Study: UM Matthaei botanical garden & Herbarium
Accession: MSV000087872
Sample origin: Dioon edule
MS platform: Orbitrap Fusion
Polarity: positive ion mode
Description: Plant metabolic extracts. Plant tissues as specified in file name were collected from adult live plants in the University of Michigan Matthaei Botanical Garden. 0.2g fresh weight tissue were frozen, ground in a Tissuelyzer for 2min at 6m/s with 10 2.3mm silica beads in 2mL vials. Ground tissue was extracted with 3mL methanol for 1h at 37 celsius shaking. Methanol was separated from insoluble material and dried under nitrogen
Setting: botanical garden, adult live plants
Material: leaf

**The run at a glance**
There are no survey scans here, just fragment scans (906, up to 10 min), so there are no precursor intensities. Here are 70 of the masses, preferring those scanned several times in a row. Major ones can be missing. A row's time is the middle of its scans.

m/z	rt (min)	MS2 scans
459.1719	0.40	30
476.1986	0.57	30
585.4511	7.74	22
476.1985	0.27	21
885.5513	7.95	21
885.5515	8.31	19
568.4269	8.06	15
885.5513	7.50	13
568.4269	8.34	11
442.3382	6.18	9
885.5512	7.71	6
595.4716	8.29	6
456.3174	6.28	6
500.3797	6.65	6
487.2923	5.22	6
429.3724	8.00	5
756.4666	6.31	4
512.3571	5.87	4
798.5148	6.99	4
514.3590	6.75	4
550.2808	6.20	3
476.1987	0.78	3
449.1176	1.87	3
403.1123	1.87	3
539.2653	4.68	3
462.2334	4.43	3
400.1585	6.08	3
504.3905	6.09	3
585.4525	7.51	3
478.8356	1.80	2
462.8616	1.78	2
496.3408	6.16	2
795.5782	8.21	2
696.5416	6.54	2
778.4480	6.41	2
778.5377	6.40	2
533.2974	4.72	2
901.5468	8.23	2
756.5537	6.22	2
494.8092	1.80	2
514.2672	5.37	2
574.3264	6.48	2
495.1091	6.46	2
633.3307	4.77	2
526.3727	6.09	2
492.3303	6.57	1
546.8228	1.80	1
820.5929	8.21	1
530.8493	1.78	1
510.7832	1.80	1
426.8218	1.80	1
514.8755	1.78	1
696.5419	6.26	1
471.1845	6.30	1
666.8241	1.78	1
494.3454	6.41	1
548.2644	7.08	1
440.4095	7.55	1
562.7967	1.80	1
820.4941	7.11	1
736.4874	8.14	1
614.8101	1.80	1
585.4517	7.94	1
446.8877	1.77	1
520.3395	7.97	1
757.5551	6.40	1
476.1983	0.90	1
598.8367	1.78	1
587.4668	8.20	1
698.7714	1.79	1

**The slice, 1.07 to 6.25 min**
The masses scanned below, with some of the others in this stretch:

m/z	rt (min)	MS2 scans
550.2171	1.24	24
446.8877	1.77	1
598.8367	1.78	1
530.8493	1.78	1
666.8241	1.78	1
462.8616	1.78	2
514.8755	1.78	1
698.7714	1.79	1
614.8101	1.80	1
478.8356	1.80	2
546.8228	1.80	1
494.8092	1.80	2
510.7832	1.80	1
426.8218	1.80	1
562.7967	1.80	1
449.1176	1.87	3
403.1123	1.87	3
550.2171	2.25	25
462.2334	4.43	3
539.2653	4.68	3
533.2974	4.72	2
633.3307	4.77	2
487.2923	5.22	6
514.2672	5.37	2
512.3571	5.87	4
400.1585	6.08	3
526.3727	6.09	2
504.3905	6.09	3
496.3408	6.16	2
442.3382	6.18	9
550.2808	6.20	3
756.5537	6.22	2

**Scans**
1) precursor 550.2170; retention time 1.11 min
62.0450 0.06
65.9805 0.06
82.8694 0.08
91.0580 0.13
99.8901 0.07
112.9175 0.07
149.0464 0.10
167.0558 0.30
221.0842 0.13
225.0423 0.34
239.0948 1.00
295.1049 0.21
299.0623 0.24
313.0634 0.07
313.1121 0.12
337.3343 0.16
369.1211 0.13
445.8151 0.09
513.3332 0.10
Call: Likely siloxane background ion. Estimated probability 0.95.

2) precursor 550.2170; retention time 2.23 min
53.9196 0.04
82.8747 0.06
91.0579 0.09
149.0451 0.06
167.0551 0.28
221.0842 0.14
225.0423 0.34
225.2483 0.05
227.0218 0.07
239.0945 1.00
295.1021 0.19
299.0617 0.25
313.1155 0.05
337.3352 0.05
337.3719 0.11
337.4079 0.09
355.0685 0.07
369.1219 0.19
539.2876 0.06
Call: Likely siloxane background ion. Estimated probability 0.95.

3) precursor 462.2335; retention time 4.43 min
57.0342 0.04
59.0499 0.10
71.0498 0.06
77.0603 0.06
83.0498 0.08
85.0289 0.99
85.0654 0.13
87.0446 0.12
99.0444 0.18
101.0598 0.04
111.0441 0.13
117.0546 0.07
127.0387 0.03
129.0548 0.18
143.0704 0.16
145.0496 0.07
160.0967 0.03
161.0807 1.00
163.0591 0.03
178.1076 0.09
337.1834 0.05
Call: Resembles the [M+NH4]+ spectrum of 2-Phenylethyl D-rutinoside (CC1OC(OCC2OC(OCCc3ccccc3)C(O)C(O)C2O)C(O)C(O)C1O, m/z 448.2177); the precursor differs by +CH2. 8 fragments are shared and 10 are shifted. Likely C21H32O10, observed as [M+NH4]+. Treat the relationship as a lead only.
Fragment ions:
57.0342 = C3H5O+
59.0499 = C3H7O+
71.0498 = C4H7O+
83.0498 = C5H7O+
85.0289 = C4H5O2+
85.0654 = C5H9O+
87.0446 = C4H7O2+
99.0444 = C5H7O2+
101.0598 = C5H9O2+
111.0441 = C6H7O2+
117.0546 = C5H9O3+
127.0387 = C6H7O3+
129.0548 = C6H9O3+
143.0704 = C7H11O3+
145.0496 = C6H9O4+
160.0967 = C7H14NO3+
161.0807 = C7H13O4+
178.1076 = C7H16NO4+

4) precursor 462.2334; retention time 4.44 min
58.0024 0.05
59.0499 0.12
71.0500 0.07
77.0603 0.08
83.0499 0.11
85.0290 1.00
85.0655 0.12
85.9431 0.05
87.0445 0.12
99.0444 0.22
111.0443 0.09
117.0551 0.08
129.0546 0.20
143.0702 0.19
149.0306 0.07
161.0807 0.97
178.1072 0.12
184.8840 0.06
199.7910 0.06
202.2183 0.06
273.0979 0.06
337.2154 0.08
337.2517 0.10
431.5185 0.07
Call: C21H36NO10+; most likely C21H32O10 as [M+NH4]+. No structure assigned. Estimated probability 0.98.
Fragment ions:
59.0499 = C3H7O+
71.0500 = C4H7O+
77.0603 = C3H9O2+
83.0499 = C5H7O+
85.0290 = C4H5O2+
85.0655 = C5H9O+
87.0445 = C4H7O2+
99.0444 = C5H7O2+
111.0443 = C6H7O2+
117.0551 = C5H9O3+
129.0546 = C6H9O3+
143.0702 = C7H11O3+
161.0807 = C7H13O4+
178.1072 = C7H16NO4+
273.0979 = C12H17O7+
Chance of each structure for C21H32O10 [M+NH4]+:
COC1C(O)C(C)OC(OC2C(OCCc3ccccc3)OC(CO)C(O)C2O)C1O (in silico): 0.09
COC1C(O)C(C)OC(OCC2OC(OCCc3ccccc3)C(O)C(O)C2O)C1O (in silico): 0.08
none of these: 0.83

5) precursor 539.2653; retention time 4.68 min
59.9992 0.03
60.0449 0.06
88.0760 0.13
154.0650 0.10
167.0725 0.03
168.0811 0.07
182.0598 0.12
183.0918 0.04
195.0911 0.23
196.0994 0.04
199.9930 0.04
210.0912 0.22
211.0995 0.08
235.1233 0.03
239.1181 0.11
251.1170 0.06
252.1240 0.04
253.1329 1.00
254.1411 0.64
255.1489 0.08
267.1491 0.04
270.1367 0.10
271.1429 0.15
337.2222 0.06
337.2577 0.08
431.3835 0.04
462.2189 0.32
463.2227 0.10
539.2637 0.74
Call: Ion formula probably C32H35N4O4+. Estimated probability 0.51.
Fragment ions:
60.0449 = C2H6NO+
88.0760 = C4H10NO+
154.0650 = C11H8N+
168.0811 = C12H10N+
182.0598 = C12H8NO+
195.0911 = C13H11N2+
210.0912 = C14H12NO+
239.1181 = C15H15N2O+
251.1170 = C16H15N2O+
252.1240 = C13H18NO4+
253.1329 = C16H17N2O+
254.1411 = C16H18N2O+•
255.1489 = C16H19N2O+
267.1491 = C17H19N2O+
462.2189 = C30H28N3O2+ (C2H7NO2 lost)
539.2637 = C32H35N4O4+ (precursor)

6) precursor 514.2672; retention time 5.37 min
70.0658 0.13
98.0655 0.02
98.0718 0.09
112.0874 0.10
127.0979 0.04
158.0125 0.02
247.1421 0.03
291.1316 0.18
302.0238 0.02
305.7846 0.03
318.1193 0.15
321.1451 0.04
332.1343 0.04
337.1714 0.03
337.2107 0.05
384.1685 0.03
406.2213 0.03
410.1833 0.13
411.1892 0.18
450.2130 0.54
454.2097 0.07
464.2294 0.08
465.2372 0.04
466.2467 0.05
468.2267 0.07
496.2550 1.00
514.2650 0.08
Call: Small ions: 70.0658 C4H8N+.

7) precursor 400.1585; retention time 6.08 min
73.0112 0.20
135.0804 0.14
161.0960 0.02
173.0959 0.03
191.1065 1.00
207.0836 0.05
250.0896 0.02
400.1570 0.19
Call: Ion formula probably C22H26NO4S+. Estimated probability 0.79. Class: Benzene and substituted derivatives.
Fragment ions:
73.0112 = C3H5S+
135.0804 = C9H11O+
191.1065 = C12H15O2+
207.0836 = C12H15OS+
400.1570 = C22H26NO4S+ (precursor)

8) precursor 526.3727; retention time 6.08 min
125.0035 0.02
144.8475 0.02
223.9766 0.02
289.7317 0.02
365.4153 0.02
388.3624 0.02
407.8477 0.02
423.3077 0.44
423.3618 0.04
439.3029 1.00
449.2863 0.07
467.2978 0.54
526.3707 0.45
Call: Ion formula probably C27H53NNaO7+. Another ion of the same compound would help confirm this. Estimated probability 0.70.
Fragment ions:
423.3077 = C23H44NaO5+
439.3029 = C23H44NaO6+ (C4H9NO lost)
467.2978 = C24H44NaO7+ (C3H9N lost)
526.3707 = C27H53NNaO7+ (precursor)

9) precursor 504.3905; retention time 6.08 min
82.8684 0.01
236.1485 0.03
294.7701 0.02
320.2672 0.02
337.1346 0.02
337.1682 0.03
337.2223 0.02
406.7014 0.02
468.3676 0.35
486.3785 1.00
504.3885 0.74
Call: Ion formula probably C27H54NO7+. Estimated probability 0.65.
Fragment ions:
468.3676 = C27H50NO5+ (2 H2O lost)
486.3785 = C27H52NO6+ (H2O lost)
504.3885 = C27H54NO7+ (precursor)

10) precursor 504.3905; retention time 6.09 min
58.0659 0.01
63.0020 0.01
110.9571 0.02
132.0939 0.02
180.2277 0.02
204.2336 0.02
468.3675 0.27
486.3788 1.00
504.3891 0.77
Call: Ion formula probably C27H54NO7+. Estimated probability 0.72.
Fragment ions:
468.3675 = C27H50NO5+ (2 H2O lost)
486.3788 = C27H52NO6+ (H2O lost)
504.3891 = C27H54NO7+ (precursor)
Chance of each structure for C27H53NO7 [M+H]+:
2,3,4,5,6-pentahydroxy-N-(2-oxohenicosyl)hexanamide, CCCCCCCCCCCCCCCCCCCC(=O)CNC(=O)C(O)C(O)C(O)C(O)CO: 0.20
none of these: 0.80

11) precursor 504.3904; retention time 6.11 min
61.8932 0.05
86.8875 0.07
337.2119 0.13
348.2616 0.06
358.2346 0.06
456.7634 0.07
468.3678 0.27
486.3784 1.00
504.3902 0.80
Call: Ion formula probably C27H54NO7+. Estimated probability 0.51.
Fragment ions:
468.3678 = C27H50NO5+ (2 H2O lost)
486.3784 = C27H52NO6+ (H2O lost)
504.3902 = C27H54NO7+ (precursor)
Chance of each structure for C27H53NO7 [M+H]+:
2,3,4,5,6-pentahydroxy-N-(2-oxohenicosyl)hexanamide, CCCCCCCCCCCCCCCCCCCC(=O)CNC(=O)C(O)C(O)C(O)C(O)CO: 0.12
none of these: 0.88

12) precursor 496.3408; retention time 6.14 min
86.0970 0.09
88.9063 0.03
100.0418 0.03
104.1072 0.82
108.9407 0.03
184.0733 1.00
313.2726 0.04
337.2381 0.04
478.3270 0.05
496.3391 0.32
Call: [M+H]+ of LPC 16:0, C24H50NO7P (rule-based lipid annotation).
Fragment ions:
86.0970 = C5H12N+
104.1072 = C5H14NO+
184.0733 = C5H15NO4P+
496.3391 = C24H51NO7P+ (precursor)

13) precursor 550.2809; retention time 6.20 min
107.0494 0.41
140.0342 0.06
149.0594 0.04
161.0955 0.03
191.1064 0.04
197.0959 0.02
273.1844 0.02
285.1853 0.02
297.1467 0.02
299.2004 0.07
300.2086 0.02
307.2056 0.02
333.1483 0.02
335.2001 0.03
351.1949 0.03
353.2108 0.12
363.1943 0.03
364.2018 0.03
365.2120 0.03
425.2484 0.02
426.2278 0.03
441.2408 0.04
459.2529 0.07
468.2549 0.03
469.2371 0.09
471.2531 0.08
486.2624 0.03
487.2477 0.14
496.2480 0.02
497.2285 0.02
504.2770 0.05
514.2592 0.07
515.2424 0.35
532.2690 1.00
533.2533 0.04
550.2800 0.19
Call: C32H40NO7+; most likely C32H39NO7 as [M+H]+. No structure assigned. Estimated probability 0.85.
Fragment ions:
107.0494 = C7H7O+
140.0342 = C6H6NO3+
191.1064 = C12H15O2+
299.2004 = C20H27O2+
353.2108 = C23H29O3+
441.2408 = C30H33O3+
459.2529 = C30H35O4+ (C2H5NO3 lost)
469.2371 = C31H33O4+
471.2531 = C31H35O4+ (CH5NO3 lost)
487.2477 = C31H35O5+ (CH5NO2 lost)
504.2770 = C31H38NO5+ (CH2O2 lost)
514.2592 = C32H36NO5+ (2 H2O lost)
515.2424 = C32H35O6+ (H2O + NH3 lost)
532.2690 = C32H38NO6+ (H2O lost)
550.2800 = C32H40NO7+ (precursor)

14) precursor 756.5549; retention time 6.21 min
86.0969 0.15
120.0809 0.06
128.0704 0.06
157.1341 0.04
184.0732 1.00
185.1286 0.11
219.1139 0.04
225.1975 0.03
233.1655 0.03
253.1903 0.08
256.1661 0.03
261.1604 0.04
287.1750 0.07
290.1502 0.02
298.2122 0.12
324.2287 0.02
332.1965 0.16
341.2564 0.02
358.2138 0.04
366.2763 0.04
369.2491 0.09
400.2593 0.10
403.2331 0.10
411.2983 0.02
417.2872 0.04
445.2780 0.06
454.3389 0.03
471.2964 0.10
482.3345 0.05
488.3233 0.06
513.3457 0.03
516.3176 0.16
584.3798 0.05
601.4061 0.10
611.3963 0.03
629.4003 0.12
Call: [M+H]+ of PC 34:3, C42H78NO8P (rule-based lipid annotation).
Fragment ions:
86.0969 = C5H12N+
120.0809 = C8H10N+
128.0704 = C6H10NO2+
184.0732 = C5H15NO4P+
219.1139 = C10H20O3P+
366.2763 = C18H41NO4P+

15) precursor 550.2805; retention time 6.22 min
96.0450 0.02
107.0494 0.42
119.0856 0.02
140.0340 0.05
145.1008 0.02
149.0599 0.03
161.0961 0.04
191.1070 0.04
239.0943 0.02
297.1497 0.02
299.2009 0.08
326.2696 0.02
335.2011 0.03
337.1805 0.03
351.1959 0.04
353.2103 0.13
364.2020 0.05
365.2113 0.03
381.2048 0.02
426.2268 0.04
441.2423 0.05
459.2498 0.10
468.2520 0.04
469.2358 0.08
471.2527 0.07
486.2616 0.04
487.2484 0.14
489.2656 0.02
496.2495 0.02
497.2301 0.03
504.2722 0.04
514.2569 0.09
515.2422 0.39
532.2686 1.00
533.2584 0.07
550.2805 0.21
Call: Ion formula C32H40NO7+; adduct and structure open. Estimated probability 0.99.
Fragment ions:
107.0494 = C7H7O+
140.0340 = C6H6NO3+
191.1070 = C12H15O2+
299.2009 = C20H27O2+
351.1959 = C23H27O3+
353.2103 = C23H29O3+
426.2268 = C25H32NO5+
441.2423 = C30H33O3+
469.2358 = C31H33O4+
471.2527 = C31H35O4+ (CH5NO3 lost)
487.2484 = C31H35O5+ (CH5NO2 lost)
514.2569 = C32H36NO5+ (2 H2O lost)
515.2422 = C32H35O6+ (H2O + NH3 lost)
532.2686 = C32H38NO6+ (H2O lost)
550.2805 = C32H40NO7+ (precursor)

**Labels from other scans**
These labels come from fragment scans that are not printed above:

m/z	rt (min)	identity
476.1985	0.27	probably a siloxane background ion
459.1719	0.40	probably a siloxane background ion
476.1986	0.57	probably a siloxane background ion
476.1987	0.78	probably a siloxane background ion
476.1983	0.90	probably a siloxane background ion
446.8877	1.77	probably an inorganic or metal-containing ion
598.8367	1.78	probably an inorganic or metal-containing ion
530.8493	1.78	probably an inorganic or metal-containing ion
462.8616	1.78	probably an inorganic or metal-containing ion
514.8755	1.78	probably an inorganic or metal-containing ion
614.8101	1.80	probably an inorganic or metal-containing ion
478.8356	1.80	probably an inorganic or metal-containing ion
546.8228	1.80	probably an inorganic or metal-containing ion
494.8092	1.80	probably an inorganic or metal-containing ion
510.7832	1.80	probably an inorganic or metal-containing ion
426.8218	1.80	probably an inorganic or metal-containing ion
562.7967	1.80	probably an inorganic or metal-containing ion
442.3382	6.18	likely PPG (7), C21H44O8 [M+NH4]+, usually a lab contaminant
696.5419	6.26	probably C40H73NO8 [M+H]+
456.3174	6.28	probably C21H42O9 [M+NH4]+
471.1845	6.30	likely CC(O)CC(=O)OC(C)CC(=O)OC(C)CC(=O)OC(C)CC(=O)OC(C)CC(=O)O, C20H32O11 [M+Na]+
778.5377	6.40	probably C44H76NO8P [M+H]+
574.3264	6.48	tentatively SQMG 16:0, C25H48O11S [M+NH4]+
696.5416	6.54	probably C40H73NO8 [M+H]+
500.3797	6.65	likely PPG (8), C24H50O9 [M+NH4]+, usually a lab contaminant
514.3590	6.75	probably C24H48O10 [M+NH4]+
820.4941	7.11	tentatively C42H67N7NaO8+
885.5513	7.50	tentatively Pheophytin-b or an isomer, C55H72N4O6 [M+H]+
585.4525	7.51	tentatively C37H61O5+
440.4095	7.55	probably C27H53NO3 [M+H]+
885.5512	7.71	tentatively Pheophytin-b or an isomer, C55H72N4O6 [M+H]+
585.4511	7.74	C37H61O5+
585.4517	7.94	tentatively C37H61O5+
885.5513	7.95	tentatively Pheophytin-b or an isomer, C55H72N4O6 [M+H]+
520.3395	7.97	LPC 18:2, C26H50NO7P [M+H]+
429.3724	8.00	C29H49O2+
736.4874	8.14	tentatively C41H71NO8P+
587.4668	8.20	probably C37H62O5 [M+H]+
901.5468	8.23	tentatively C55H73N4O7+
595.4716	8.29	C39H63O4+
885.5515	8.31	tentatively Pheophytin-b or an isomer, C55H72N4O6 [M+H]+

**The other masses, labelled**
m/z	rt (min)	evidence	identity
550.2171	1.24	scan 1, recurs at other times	probably a siloxane background ion (perhaps background, or a peak's tail)
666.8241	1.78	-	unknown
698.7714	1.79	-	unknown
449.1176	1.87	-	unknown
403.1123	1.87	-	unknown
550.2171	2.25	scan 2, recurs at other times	probably a siloxane background ion (perhaps background, or a peak's tail)
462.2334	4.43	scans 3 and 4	probably C21H32O10 [M+NH4]+
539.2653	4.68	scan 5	tentatively C32H35N4O4+
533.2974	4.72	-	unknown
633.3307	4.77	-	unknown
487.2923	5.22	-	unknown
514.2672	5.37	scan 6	unknown
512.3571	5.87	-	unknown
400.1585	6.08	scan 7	tentatively C22H26NO4S+
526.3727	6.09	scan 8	tentatively C27H53NNaO7+
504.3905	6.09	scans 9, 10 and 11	tentatively C27H54NO7+
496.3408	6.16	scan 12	LPC 16:0, C24H50NO7P [M+H]+
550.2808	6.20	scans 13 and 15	probably C32H39NO7 [M+H]+
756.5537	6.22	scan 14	PC 34:3, C42H78NO8P [M+H]+
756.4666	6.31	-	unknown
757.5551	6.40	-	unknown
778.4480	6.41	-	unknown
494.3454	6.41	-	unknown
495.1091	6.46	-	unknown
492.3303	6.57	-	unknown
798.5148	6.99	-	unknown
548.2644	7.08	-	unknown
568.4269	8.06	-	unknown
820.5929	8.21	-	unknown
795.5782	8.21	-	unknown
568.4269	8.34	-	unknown